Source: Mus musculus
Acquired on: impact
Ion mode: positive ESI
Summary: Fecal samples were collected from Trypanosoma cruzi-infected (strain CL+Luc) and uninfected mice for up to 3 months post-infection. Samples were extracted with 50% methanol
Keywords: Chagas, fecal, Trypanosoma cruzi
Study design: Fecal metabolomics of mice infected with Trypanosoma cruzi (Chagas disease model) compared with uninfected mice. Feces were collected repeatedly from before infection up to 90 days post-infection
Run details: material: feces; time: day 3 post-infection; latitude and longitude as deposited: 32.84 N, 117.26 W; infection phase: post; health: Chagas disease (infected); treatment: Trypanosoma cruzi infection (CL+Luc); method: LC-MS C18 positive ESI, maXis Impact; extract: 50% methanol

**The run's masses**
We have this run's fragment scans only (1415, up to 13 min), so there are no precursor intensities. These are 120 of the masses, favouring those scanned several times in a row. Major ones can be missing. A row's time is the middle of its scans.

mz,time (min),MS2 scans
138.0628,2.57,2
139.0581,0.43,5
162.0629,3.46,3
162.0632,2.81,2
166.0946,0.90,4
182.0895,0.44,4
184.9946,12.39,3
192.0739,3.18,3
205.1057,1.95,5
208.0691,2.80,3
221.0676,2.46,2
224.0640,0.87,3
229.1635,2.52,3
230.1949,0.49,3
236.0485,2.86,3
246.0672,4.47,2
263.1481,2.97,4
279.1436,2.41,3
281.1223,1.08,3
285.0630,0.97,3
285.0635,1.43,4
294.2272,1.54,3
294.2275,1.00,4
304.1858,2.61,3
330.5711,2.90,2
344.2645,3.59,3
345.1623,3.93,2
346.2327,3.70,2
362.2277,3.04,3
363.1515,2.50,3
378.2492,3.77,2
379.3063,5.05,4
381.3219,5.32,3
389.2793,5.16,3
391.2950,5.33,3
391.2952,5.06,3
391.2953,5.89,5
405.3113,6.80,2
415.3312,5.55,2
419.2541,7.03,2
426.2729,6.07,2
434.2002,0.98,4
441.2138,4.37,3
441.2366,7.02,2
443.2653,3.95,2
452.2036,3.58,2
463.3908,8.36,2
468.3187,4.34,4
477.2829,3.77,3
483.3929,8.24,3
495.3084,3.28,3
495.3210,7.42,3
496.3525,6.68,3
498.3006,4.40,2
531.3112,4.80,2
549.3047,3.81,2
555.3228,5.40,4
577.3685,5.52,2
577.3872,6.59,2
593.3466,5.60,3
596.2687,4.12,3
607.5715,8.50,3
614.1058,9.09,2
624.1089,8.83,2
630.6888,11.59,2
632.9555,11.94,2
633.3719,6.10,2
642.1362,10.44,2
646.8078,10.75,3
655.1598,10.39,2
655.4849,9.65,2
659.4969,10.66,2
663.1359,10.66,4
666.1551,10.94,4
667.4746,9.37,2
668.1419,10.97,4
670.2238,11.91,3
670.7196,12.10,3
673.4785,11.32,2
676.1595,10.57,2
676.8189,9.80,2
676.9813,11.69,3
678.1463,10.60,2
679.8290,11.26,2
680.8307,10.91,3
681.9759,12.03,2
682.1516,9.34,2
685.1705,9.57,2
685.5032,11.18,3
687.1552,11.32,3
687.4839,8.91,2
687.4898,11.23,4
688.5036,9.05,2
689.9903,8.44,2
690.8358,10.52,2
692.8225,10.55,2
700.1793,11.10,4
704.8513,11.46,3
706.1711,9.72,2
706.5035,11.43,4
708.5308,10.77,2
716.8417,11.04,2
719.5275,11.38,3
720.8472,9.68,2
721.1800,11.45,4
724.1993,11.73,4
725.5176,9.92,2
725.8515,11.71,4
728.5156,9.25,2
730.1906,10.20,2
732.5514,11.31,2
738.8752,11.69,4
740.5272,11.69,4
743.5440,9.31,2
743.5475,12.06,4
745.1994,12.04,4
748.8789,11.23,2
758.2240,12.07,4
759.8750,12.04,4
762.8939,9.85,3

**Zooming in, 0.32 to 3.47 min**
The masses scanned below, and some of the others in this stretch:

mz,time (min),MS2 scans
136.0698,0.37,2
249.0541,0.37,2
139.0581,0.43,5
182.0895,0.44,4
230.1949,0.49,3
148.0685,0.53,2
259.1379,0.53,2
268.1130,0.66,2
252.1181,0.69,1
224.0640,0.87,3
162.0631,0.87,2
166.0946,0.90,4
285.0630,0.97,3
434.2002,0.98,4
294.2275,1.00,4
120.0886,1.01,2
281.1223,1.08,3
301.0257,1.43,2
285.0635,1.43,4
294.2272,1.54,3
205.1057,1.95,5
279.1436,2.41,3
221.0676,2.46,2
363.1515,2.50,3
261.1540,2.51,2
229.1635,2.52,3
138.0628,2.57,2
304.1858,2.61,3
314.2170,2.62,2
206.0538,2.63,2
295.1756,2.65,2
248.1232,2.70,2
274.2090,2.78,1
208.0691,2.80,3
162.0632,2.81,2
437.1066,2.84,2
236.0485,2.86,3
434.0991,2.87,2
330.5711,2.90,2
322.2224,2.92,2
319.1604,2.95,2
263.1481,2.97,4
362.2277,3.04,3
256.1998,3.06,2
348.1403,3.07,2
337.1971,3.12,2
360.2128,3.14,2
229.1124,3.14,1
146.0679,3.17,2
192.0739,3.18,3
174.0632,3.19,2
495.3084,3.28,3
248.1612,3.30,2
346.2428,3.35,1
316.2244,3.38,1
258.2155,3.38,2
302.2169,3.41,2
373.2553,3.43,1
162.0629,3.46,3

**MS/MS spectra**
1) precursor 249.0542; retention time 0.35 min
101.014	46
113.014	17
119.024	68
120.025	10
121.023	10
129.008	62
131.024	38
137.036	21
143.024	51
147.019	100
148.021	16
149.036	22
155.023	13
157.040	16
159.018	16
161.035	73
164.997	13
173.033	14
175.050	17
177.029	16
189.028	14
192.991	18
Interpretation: Mass differences fit C4H8 to 192.991.

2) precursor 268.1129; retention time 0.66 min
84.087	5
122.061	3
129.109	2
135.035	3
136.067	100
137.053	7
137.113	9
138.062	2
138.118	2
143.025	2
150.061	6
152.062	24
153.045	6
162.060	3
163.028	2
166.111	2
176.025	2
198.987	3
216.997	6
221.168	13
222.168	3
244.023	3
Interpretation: Tentative formulas, best first: C12H18N3O2S+, score 0.14.

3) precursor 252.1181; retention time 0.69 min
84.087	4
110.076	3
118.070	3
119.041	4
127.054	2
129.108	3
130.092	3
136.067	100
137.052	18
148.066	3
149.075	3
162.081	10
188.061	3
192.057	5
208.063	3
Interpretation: Tentative formulas, best first: C12H18N3OS+, score 0.18.

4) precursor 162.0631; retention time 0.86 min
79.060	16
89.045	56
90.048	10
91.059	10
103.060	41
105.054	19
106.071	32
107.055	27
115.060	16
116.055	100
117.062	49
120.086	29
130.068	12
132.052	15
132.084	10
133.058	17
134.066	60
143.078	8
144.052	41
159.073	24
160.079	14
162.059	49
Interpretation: Mass differences fit H2O to 144.052, CH2O to 132.052.

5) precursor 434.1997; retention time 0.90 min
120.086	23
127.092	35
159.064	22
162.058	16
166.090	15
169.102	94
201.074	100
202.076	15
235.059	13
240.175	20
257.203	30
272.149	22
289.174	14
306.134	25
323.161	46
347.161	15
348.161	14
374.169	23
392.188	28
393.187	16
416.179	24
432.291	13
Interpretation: Mass differences fit C2H2O to 392.188, C6H10O5 to 272.149.

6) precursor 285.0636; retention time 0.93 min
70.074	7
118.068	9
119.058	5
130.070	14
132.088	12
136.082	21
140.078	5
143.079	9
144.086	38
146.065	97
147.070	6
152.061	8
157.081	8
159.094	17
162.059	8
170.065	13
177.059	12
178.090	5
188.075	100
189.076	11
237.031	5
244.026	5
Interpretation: Tentative composition C11H14N2O5P+. Some main peaks are unassigned, so the spectrum may be mixed.

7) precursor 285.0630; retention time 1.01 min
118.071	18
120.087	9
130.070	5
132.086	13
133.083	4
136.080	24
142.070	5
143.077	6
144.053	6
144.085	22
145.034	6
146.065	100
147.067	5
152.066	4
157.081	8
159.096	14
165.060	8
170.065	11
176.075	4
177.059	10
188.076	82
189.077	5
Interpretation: Tentative composition C11H14N2O5P+. Some main peaks are unassigned, so the spectrum may be mixed.

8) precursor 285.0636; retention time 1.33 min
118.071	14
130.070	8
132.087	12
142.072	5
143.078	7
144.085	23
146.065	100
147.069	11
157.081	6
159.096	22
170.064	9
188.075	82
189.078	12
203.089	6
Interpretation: Tentative composition C11H14N2O5P+. A better scan would help confirm this. Some main peaks are unassigned, so the spectrum may be mixed.

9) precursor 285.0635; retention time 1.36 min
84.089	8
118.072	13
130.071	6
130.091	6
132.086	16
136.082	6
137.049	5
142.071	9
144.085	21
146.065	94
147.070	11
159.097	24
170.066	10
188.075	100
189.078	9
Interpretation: Tentative composition C11H14N2O5P+. A better scan would help confirm this. Some main peaks are unassigned, so the spectrum may be mixed.

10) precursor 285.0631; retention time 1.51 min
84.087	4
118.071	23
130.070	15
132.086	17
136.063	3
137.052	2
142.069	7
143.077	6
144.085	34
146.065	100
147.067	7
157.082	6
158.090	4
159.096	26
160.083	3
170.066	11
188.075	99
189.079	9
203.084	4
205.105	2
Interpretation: Tentative composition C11H14N2O5P+. Some main peaks are unassigned, so the spectrum may be mixed.

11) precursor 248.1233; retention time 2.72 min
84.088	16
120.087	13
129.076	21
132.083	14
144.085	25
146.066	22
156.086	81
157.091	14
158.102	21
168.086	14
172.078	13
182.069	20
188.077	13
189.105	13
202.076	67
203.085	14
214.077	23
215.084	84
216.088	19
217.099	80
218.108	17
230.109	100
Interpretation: Reads as metal adduct ion.

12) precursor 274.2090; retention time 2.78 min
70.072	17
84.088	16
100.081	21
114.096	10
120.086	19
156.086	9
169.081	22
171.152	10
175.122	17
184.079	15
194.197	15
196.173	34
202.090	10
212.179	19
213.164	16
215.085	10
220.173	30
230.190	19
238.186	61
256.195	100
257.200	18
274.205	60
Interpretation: Unknown.

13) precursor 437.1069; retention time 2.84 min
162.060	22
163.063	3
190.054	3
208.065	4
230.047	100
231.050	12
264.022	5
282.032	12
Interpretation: Tentative formulas, best first: C16H25N2O8S2+, score 0.08.

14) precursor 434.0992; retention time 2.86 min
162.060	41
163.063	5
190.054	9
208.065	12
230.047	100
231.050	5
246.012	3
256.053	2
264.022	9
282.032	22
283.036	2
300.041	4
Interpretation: Tentative formulas, best first: C15H21N3O10P+, score 0.25.

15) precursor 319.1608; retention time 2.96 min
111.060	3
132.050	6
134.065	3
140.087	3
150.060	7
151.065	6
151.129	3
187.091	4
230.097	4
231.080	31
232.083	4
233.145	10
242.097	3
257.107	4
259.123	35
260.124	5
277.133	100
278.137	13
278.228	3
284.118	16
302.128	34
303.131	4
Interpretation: Reads as metal adduct ion.

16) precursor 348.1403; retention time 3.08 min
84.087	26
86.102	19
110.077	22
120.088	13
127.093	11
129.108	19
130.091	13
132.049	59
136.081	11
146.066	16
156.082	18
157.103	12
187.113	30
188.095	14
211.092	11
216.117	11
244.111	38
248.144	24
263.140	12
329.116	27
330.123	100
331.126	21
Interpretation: Reads as calcium adduct ion (CaC13H28N2O4S+).

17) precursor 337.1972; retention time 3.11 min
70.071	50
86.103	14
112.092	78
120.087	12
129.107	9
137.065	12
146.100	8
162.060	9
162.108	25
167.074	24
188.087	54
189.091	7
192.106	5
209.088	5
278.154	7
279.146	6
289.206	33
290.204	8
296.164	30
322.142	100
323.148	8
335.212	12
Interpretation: Reads as calcium adduct ion (CaC14H35NO3S+).

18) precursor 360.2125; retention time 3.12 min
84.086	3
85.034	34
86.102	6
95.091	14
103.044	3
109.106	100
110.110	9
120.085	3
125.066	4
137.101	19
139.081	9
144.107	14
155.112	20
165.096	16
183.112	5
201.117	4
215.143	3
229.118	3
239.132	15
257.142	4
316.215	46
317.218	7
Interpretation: Tentative composition C16H30N3O6+. A better scan would help confirm this. Some main peaks are unassigned, so the spectrum may be mixed.

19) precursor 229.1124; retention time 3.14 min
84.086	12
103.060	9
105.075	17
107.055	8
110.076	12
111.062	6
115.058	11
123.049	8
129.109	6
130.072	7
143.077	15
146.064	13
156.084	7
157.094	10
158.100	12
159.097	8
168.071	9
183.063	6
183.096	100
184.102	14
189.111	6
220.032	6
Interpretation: Tentative formulas, best first: C9H17N4OS+, score 0.21.

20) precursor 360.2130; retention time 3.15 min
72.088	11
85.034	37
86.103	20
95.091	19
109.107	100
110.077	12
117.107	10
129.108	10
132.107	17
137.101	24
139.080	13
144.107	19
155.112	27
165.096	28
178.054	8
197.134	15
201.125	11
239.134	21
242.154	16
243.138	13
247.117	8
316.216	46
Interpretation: The ion is C16H30N3O6+. A better scan would help confirm this. Some main peaks are unassigned, so the spectrum may be mixed.

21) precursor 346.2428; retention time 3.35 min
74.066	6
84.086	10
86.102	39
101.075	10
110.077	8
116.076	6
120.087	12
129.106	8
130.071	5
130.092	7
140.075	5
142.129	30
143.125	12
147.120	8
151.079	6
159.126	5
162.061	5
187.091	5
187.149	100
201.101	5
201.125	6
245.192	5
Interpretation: Tentative composition C21H32NO3+. A better scan would help confirm this.
Annotated peaks:
  245.192 C17H25O+
  187.149 C14H19+

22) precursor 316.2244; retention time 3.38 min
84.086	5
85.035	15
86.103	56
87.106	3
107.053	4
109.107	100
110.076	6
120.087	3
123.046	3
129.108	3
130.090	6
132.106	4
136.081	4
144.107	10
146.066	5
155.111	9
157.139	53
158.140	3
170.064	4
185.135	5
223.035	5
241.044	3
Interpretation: Tentative composition C15H30N3O4+. A better scan would help confirm this. Some main peaks are unassigned, so the spectrum may be mixed.

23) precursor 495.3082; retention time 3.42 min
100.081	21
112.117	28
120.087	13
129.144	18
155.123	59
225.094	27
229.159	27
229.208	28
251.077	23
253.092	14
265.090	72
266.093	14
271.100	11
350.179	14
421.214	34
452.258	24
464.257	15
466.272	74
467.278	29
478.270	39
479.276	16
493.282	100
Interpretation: Unknown.

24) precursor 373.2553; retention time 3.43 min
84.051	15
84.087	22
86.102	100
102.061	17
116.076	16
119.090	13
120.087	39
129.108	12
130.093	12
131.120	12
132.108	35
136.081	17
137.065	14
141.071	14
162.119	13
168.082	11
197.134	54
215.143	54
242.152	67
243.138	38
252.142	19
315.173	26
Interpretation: Fragments with one fitting formula: 141.071 C11H9+, 131.120 C6H15N2O+.

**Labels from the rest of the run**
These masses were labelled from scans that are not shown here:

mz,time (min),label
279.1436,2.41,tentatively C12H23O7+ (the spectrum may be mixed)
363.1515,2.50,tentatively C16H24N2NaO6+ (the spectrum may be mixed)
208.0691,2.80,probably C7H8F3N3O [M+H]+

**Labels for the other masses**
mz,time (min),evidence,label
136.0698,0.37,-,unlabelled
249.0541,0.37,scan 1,unlabelled
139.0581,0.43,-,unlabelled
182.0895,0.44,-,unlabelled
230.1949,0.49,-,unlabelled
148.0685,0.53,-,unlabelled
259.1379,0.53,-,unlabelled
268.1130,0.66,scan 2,unlabelled
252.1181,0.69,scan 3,unlabelled
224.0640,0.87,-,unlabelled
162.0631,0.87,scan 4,unlabelled
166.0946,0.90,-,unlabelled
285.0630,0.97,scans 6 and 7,tentatively C11H14N2O5P+ (the spectrum may be mixed)
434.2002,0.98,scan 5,unlabelled
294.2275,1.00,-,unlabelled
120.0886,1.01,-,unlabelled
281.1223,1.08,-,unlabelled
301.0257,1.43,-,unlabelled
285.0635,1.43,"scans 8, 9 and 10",tentatively C11H14N2O5P+ (the spectrum may be mixed)
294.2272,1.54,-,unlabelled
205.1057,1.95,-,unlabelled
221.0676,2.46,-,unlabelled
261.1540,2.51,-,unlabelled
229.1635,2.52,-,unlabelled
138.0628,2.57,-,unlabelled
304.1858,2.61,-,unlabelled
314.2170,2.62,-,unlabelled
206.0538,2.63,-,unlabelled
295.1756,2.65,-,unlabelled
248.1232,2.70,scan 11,probably a metal adduct ion
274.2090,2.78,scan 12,unlabelled
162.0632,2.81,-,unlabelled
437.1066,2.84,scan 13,unlabelled
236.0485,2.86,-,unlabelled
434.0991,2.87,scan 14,unlabelled
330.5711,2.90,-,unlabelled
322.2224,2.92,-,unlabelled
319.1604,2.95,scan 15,probably a metal adduct ion
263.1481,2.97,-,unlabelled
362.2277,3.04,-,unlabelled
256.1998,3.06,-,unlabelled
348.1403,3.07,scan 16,probably a calcium adduct ion
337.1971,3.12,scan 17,probably a calcium adduct ion
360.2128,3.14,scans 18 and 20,tentatively C16H30N3O6+ (the spectrum may be mixed)
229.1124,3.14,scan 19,unlabelled
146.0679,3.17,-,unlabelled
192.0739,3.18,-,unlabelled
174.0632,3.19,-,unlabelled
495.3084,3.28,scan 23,unlabelled
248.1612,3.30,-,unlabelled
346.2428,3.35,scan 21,tentatively C21H32NO3+
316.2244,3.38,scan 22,tentatively C15H30N3O4+ (the spectrum may be mixed)
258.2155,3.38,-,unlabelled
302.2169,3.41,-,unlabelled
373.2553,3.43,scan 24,unlabelled
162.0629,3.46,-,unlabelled